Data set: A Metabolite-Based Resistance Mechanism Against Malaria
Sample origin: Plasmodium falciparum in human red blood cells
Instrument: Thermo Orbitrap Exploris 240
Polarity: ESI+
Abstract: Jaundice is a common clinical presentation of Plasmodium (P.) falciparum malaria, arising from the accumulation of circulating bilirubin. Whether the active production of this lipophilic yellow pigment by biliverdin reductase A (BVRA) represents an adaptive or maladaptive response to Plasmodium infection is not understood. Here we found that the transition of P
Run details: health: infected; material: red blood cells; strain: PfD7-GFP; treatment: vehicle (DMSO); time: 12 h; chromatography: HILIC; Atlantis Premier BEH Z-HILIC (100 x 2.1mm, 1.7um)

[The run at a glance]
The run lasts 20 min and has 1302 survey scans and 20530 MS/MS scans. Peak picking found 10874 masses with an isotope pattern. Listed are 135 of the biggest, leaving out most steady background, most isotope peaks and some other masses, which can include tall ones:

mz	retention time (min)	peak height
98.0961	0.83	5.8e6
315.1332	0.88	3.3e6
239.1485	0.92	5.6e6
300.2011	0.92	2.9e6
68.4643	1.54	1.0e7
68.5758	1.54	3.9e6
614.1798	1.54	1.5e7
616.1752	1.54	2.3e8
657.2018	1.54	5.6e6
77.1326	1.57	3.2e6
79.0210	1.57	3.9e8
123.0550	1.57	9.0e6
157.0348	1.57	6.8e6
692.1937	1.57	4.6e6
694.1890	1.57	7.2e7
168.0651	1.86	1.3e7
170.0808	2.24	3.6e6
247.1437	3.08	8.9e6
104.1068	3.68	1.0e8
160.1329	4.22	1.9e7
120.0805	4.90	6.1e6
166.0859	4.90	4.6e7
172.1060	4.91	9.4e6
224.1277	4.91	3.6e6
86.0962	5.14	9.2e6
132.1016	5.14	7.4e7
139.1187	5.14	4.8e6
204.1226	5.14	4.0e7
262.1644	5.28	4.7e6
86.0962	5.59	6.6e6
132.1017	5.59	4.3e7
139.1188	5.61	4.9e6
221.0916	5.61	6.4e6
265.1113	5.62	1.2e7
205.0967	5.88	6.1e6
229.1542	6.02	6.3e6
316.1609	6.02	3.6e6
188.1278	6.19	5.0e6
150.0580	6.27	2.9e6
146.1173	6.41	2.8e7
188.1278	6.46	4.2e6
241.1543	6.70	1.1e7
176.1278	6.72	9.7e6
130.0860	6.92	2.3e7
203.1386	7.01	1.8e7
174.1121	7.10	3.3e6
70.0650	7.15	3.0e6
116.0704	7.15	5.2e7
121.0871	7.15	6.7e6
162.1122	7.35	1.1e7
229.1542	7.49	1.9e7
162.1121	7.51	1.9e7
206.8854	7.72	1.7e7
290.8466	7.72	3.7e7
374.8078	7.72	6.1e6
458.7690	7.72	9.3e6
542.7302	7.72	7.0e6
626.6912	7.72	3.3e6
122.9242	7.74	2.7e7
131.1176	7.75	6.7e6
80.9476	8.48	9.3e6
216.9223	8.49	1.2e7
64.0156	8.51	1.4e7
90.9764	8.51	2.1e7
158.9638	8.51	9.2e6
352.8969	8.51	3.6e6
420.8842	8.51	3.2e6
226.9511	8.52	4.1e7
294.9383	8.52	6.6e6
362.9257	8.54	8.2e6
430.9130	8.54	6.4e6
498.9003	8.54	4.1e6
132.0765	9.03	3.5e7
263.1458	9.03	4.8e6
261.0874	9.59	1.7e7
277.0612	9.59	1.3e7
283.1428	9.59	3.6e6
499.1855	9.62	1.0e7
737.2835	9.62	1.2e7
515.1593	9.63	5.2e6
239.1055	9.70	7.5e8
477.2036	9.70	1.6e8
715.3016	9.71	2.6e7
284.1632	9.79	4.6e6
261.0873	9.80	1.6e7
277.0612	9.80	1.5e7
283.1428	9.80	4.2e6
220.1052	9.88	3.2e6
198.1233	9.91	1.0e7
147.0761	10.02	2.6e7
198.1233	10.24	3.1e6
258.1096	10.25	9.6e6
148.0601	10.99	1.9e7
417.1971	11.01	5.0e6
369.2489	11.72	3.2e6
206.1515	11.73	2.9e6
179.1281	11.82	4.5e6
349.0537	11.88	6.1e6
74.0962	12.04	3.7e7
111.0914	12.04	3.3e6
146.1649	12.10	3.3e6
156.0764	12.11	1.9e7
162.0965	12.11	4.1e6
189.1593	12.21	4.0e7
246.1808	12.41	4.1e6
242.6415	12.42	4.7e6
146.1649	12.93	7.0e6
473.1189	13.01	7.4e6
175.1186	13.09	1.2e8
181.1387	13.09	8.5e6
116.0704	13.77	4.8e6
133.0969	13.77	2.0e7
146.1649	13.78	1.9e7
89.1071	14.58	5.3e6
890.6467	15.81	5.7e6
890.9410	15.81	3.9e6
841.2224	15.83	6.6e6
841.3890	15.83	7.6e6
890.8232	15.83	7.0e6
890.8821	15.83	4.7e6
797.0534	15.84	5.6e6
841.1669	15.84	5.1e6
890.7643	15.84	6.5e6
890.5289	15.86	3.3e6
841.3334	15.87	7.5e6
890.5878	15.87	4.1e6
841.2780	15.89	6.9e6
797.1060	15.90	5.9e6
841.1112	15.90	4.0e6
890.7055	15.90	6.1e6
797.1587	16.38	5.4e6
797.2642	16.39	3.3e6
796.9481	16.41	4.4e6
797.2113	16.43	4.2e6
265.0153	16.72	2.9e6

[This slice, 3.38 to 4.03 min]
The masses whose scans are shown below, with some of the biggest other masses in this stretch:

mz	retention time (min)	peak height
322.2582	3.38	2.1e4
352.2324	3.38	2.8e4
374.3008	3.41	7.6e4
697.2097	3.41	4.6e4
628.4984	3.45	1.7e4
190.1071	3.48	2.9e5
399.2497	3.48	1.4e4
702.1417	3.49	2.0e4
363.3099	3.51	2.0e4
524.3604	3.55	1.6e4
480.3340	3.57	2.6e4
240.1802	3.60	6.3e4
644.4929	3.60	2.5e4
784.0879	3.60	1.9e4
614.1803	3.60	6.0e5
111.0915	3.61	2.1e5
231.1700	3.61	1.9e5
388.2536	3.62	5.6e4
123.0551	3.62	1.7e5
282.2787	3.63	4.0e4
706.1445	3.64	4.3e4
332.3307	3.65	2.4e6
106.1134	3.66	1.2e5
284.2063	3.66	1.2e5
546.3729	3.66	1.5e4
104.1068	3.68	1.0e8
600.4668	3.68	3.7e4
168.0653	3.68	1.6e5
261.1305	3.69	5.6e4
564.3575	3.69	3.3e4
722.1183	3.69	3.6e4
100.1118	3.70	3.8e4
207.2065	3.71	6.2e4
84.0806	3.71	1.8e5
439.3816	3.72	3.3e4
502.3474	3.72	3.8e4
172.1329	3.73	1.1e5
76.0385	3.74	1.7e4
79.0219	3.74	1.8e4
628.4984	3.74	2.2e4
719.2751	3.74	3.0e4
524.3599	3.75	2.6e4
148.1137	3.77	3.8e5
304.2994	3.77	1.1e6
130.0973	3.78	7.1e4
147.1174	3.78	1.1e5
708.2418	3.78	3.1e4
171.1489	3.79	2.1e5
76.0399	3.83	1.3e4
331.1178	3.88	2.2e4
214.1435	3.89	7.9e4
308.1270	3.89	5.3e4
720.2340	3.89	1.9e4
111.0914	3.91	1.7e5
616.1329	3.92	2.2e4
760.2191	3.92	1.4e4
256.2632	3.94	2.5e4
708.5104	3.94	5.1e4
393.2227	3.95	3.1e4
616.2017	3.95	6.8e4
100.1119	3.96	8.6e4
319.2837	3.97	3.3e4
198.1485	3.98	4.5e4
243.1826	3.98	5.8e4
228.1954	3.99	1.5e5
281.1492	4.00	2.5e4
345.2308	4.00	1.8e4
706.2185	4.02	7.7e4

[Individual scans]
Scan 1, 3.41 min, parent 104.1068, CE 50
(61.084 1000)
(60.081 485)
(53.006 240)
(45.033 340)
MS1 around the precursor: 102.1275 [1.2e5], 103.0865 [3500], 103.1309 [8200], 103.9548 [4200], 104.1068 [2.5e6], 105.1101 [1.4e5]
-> [M]+ of C5H14NO, probably Choline, C[N+](C)(C)CCO. Much of the strong signal is not assigned to this ion.

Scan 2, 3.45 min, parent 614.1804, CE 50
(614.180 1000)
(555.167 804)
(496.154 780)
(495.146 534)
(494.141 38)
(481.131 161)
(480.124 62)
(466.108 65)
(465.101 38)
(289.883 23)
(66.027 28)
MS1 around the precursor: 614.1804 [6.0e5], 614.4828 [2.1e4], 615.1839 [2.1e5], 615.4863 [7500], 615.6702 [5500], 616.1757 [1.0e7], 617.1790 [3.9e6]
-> Unassigned.

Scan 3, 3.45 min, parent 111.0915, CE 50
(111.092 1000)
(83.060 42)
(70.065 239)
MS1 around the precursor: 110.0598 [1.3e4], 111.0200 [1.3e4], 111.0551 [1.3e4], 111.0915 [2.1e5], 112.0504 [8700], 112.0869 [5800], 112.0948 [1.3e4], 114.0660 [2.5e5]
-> The ion is C6H11N2+. Confidence 1.00.
Annotated peaks:
  m/z 70.065 C4H8N+ (C2H3N lost)
  m/z 83.060 C4H7N2+ (C2H4 lost)
  m/z 111.092 C6H11N2+ precursor

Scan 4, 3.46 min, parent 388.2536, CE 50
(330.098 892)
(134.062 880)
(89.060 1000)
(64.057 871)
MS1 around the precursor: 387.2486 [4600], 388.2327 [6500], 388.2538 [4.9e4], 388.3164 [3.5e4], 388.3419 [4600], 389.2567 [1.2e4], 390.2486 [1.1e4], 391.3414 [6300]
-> [M+NH4]+ of C16H34O9, probably Octaethylene glycol, OCCOCCOCCOCCOCCOCCOCCOCCO. Much of the strong signal is not assigned to this ion.

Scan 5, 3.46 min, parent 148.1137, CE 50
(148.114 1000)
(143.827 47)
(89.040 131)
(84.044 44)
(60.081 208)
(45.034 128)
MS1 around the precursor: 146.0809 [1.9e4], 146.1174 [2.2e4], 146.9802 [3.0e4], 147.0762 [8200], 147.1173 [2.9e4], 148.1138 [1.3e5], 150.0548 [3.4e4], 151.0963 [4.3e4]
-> Losses from the precursor: C3H9N to 89.040. Fragments with one fitting formula: 60.081 C3H10N+.

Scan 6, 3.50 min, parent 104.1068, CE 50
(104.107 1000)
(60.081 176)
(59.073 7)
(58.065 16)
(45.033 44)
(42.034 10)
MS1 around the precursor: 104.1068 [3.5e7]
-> The ion is C5H14NO+. Confidence 1.00.
Annotated peaks:
  m/z 42.034 C2H4N+
  m/z 45.033 C2H5O+ (C3H9N lost)
  m/z 58.065 C3H8N+ (C2H6O lost)
  m/z 60.081 C3H10N+ (C2H4O lost)
  m/z 104.107 C5H14NO+ precursor

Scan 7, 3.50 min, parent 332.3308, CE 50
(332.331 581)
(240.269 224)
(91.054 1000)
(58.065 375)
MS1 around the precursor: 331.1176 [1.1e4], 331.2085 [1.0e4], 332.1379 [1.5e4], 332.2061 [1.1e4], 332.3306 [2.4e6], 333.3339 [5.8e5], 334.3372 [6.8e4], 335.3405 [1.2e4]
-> Benzyl-dimethyl-tetradecylammonium, CCCCCCCCCCCCCC[N+](C)(C)Cc1ccccc1 or a close isomer (C23H42N, [M]+). Confidence 0.97.
Annotated peaks:
  m/z 58.065 C3H8N+
  m/z 91.054 C7H7+
  m/z 240.269 C16H34N+ (C7H8 lost)
  m/z 332.331 C23H42N+ precursor

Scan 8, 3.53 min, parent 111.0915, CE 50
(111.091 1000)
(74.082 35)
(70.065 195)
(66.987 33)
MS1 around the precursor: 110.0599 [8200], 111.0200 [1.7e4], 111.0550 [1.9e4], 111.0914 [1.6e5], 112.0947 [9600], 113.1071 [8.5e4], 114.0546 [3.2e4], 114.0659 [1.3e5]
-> The ion is C6H11N2+. Confidence 0.99.
Annotated peaks:
  m/z 70.065 C4H8N+ (C2H3N lost)
  m/z 111.091 C6H11N2+ precursor

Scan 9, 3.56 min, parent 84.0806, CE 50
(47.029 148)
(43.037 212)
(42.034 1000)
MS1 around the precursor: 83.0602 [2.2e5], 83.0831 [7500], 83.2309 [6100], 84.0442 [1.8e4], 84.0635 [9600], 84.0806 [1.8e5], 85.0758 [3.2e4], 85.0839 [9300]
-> The ion is C5H10N+. Possibly formed in the source. Confidence 1.00.
Annotated peaks:
  m/z 42.034 C2H4N+ (C3H6 lost)

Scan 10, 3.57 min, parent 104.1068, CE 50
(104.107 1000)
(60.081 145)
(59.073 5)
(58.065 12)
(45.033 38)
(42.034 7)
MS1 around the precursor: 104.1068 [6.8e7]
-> [M]+ of C5H14NO: Choline, C[N+](C)(C)CCO. Confidence 0.95. Class: Organonitrogen compounds.
Structure candidates for C5H14NO [M]+, most likely first:
  0.95 Choline, C[N+](C)(C)CCO
  0.05 none of these
Annotated peaks:
  m/z 42.034 C2H4N+
  m/z 45.033 C2H5O+ (C3H9N lost)
  m/z 58.065 C3H8N+ dimethyliminium
  m/z 60.081 C3H10N+ protonated trimethylamine
  m/z 104.107 C5H14NO+ precursor

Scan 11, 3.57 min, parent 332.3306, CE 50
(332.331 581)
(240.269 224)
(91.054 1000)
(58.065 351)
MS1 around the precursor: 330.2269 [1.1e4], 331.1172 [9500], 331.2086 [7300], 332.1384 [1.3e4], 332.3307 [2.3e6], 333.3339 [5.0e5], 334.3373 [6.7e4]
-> The ion is C23H42N+. Confidence 1.00.
Annotated peaks:
  m/z 58.065 C3H8N+
  m/z 91.054 C7H7+
  m/z 240.269 C16H34N+ (C7H8 lost)
  m/z 332.331 C23H42N+ precursor

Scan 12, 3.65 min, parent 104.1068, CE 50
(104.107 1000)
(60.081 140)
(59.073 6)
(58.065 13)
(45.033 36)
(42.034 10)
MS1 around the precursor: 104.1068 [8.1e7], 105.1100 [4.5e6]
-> [M]+ of C5H14NO: Choline, C[N+](C)(C)CCO. Confidence 0.94.
Structure candidates for C5H14NO [M]+, most likely first:
  0.94 Choline, C[N+](C)(C)CCO
  0.06 none of these
Annotated peaks:
  m/z 42.034 C2H4N+
  m/z 45.033 C2H5O+ (C3H9N lost)
  m/z 58.065 C3H8N+ dimethyliminium
  m/z 60.081 C3H10N+ protonated trimethylamine
  m/z 104.107 C5H14NO+ precursor

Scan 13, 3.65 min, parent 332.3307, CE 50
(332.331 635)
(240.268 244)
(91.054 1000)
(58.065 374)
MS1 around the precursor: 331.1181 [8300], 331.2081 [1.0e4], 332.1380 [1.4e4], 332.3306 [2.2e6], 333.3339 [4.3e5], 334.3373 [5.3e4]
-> Benzyl-dimethyl-tetradecylammonium, CCCCCCCCCCCCCC[N+](C)(C)Cc1ccccc1 or a close isomer (C23H42N, [M]+). Confidence 0.97.
Annotated peaks:
  m/z 58.065 C3H8N+
  m/z 91.054 C7H7+
  m/z 240.268 C16H34N+ (C7H8 lost)
  m/z 332.331 C23H42N+ precursor

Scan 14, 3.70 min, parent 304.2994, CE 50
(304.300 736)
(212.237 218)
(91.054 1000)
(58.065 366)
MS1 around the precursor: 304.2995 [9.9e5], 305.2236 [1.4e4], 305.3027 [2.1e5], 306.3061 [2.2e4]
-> Benzododecinium, CCCCCCCCCCCC[N+](C)(C)Cc1ccccc1 or a close isomer (C21H38N, [M]+). Confidence 0.97.
Annotated peaks:
  m/z 58.065 C3H8N+
  m/z 91.054 C7H7+
  m/z 212.237 C14H30N+ (C7H8 lost)
  m/z 304.300 C21H38N+ precursor

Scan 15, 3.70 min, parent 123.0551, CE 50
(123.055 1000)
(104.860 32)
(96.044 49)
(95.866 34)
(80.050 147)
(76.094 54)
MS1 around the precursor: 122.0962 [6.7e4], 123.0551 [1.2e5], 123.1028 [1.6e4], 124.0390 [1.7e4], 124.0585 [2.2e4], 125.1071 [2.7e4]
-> Ion C6H7N2O+, likely [M+H]+ of C6H6N2O; structure open. Confidence 0.98.
Annotated peaks:
  m/z 80.050 C5H6N+ (HNCO lost)
  m/z 96.044 C5H6NO+ (HCN lost)
  m/z 123.055 C6H7N2O+ precursor

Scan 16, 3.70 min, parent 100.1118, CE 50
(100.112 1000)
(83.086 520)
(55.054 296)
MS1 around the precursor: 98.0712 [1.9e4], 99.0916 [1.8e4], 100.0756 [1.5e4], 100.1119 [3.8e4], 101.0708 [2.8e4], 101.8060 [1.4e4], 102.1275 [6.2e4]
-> The ion is C6H14N+. Confidence 1.00.
Annotated peaks:
  m/z 55.054 C4H7+ (C2H7N lost)
  m/z 83.086 C6H11+ (NH3 lost)
  m/z 100.112 C6H14N+ precursor

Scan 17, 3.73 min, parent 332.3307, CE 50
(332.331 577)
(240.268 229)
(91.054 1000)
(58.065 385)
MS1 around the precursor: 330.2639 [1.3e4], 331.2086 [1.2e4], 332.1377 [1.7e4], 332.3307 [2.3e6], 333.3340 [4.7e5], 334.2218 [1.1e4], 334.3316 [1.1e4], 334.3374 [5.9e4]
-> Benzyl-dimethyl-tetradecylammonium, CCCCCCCCCCCCCC[N+](C)(C)Cc1ccccc1 or a close isomer (C23H42N, [M]+). Confidence 0.96.
Annotated peaks:
  m/z 58.065 C3H8N+
  m/z 91.054 C7H7+
  m/z 240.268 C16H34N+ (C7H8 lost)
  m/z 332.331 C23H42N+ precursor

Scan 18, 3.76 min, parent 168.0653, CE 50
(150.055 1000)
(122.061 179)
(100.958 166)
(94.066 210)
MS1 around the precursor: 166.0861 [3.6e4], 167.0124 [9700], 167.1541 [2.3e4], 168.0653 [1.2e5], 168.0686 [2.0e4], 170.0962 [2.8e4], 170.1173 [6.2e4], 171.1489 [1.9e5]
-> Ion C8H10NO3+, likely [M+H]+ of C8H9NO3; structure open. Confidence 0.99.
Structure candidates for C8H9NO3 [M+H]+, most likely first:
  0.15 Pyridoxal, Cc1ncc(CO)c(C=O)c1O
  0.85 none of these
Annotated peaks:
  m/z 94.066 C6H8N+ (C2H2O3 lost)
  m/z 122.061 C7H8NO+ (CH2O2 lost)
  m/z 150.055 C8H8NO2+ (H2O lost)

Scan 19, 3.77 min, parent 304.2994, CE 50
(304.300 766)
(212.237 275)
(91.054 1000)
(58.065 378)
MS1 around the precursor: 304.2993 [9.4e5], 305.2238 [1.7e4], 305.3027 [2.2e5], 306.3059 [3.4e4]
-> The ion is C21H38N+. Confidence 1.00.
Annotated peaks:
  m/z 58.065 C3H8N+
  m/z 91.054 C7H7+
  m/z 212.237 C14H30N+ (C7H8 lost)
  m/z 304.300 C21H38N+ precursor

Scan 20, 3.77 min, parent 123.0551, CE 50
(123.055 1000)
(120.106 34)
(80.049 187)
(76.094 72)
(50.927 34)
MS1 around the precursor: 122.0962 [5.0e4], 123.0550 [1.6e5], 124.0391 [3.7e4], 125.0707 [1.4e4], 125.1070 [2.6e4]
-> Ion C6H7N2O+, likely [M+H]+ of C6H6N2O; structure open. Confidence 0.93.
Structure candidates for C6H6N2O [M+H]+, most likely first:
  0.43 Nicotinamide, NC(=O)c1cccnc1
  0.10 Isonicotinamide, NC(=O)c1ccncc1
  0.08 4H-pyrrolo[1,2-e][1,2,5]oxadiazine, C1=NOc2cccn2C1
  0.39 none of these
Annotated peaks:
  m/z 80.049 C5H6N+ (HNCO lost)
  m/z 123.055 C6H7N2O+ precursor

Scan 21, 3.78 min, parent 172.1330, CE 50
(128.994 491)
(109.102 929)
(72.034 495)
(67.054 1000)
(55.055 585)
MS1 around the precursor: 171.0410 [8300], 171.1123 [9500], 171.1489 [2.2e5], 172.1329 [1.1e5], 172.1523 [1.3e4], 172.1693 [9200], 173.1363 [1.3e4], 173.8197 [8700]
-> The ion is C9H18NO2+. Confidence 1.00.
Annotated peaks:
  m/z 55.055 C4H7+
  m/z 67.054 C5H7+
  m/z 109.102 C8H13+ (CH5NO2 lost)

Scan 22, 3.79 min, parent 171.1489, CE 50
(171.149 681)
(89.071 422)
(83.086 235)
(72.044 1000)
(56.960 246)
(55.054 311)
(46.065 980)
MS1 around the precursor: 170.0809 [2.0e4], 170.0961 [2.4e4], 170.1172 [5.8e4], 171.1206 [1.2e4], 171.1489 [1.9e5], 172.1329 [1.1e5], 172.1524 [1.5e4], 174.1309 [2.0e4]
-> [M+H]+ of C9H18N2O: 3-Cyclohexyl-1,1-dimethylurea, CN(C)C(=O)NC1CCCCC1. Confidence 0.92. Class: Organic carbonic acids and derivatives.
Structure candidates for C9H18N2O [M+H]+, most likely first:
  0.92 3-Cyclohexyl-1,1-dimethylurea, CN(C)C(=O)NC1CCCCC1
  0.08 none of these
Annotated peaks:
  m/z 46.065 C2H8N+
  m/z 55.054 C4H7+
  m/z 72.044 C3H6NO+ (C6H13N lost)
  m/z 83.086 C6H11+ (C3H8N2O lost)
  m/z 89.071 C3H9N2O+ (C6H10 lost)
  m/z 171.149 C9H19N2O+ precursor

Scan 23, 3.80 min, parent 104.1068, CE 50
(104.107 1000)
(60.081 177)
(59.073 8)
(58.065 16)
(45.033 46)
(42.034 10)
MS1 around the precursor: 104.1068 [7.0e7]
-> [M]+ of C5H14NO: Choline, C[N+](C)(C)CCO. Confidence 0.95. Class: Organonitrogen compounds.
Structure candidates for C5H14NO [M]+, most likely first:
  0.95 Choline, C[N+](C)(C)CCO
  0.05 none of these
Annotated peaks:
  m/z 42.034 C2H4N+
  m/z 45.033 C2H5O+ (C3H9N lost)
  m/z 58.065 C3H8N+ dimethyliminium
  m/z 60.081 C3H10N+ protonated trimethylamine
  m/z 104.107 C5H14NO+ precursor

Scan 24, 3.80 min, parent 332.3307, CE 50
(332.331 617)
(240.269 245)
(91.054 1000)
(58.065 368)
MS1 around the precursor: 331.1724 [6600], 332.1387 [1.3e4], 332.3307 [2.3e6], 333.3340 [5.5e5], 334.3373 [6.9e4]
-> Benzyl-dimethyl-tetradecylammonium, CCCCCCCCCCCCCC[N+](C)(C)Cc1ccccc1 or a close isomer (C23H42N, [M]+). Confidence 0.97.
Annotated peaks:
  m/z 58.065 C3H8N+
  m/z 91.054 C7H7+
  m/z 240.269 C16H34N+ (C7H8 lost)
  m/z 332.331 C23H42N+ precursor

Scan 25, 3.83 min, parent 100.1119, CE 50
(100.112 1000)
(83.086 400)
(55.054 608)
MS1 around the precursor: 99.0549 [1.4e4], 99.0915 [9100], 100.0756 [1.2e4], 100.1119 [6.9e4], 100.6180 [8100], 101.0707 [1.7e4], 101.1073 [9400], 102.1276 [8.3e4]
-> The ion is C6H14N+. Confidence 1.00.
Annotated peaks:
  m/z 55.054 C4H7+ (C2H7N lost)
  m/z 83.086 C6H11+ (NH3 lost)
  m/z 100.112 C6H14N+ precursor

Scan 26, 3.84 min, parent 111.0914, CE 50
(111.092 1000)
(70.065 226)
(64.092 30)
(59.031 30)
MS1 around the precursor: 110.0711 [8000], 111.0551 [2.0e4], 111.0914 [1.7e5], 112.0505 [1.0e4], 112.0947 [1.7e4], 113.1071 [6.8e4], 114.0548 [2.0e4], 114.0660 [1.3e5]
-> The ion is C6H11N2+. Confidence 0.99.
Annotated peaks:
  m/z 70.065 C4H8N+ (C2H3N lost)
  m/z 111.092 C6H11N2+ precursor

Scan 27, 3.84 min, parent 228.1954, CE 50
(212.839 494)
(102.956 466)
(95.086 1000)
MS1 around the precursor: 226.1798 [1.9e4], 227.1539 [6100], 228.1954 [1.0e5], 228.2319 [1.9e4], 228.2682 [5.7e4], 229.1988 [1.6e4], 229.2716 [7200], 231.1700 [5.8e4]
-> The ion is C13H26NO2+. Confidence 0.97.
Structure candidates for C13H22O2 [M+NH4]+, most likely first:
  0.12 Neryl propionate, CCC(=O)OCC=C(C)CCC=C(C)C
  0.88 none of these
Annotated peaks:
  m/z 95.086 C7H11+

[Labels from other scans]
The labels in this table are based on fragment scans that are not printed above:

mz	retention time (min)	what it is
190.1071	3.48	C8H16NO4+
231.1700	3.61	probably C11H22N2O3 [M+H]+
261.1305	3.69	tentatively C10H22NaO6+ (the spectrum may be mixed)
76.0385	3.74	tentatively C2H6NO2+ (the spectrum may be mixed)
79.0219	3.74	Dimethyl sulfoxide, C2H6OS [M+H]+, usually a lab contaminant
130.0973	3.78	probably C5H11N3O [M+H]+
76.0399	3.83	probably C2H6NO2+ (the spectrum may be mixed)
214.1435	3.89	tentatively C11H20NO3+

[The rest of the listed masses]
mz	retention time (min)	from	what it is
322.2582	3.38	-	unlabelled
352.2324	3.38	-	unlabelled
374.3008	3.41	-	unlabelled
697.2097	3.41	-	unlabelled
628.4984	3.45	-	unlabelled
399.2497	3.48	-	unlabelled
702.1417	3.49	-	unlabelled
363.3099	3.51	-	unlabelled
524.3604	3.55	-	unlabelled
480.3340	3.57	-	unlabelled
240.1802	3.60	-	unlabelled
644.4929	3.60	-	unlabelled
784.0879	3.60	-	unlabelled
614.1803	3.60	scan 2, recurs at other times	unlabelled (perhaps background, or a peak's tail)
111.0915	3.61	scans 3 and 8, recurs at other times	C6H11N2+ (perhaps background, or a peak's tail)
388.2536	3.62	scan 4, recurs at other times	likely Octaethylene glycol, C16H34O9 [M+NH4]+ (the spectrum may be mixed), usually a lab contaminant (perhaps background, or a peak's tail)
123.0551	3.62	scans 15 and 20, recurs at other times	probably C6H6N2O [M+H]+ (perhaps background, or a peak's tail)
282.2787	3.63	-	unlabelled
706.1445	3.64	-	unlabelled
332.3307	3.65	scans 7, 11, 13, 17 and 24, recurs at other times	Benzyl-dimethyl-tetradecylammonium or an isomer, C23H42N [M]+, usually a lab contaminant (perhaps background, or a peak's tail)
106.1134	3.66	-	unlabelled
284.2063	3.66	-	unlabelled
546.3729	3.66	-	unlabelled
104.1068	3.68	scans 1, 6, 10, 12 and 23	likely Choline, C5H14NO [M]+ (the spectrum may be mixed)
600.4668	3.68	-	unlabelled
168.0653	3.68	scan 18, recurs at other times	probably C8H9NO3 [M+H]+ (perhaps background, or a peak's tail)
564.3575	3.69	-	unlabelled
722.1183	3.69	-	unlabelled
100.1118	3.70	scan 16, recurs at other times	C6H14N+ (perhaps background, or a peak's tail)
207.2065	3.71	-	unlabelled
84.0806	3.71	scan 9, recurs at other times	C5H10N+ (perhaps background, or a peak's tail)
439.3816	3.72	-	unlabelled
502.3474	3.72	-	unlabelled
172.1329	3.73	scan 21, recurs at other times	C9H18NO2+ (perhaps background, or a peak's tail)
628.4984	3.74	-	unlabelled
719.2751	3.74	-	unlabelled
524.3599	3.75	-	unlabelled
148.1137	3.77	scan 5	unlabelled
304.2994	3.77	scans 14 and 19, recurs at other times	Benzododecinium or an isomer, C21H38N [M]+, usually a lab contaminant (perhaps background, or a peak's tail)
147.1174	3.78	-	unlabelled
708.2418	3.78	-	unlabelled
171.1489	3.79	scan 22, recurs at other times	3-Cyclohexyl-1,1-dimethylurea, C9H18N2O [M+H]+ (perhaps background, or a peak's tail)
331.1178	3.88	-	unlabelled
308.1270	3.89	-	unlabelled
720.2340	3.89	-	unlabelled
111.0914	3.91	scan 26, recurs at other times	C6H11N2+ (perhaps background, or a peak's tail)
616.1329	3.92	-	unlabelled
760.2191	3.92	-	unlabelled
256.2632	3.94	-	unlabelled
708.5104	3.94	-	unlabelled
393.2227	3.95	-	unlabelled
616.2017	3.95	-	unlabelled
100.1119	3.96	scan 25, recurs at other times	C6H14N+ (perhaps background, or a peak's tail)
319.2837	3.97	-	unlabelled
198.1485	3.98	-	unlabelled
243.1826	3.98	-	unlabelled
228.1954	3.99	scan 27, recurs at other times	C13H26NO2+ (perhaps background, or a peak's tail)
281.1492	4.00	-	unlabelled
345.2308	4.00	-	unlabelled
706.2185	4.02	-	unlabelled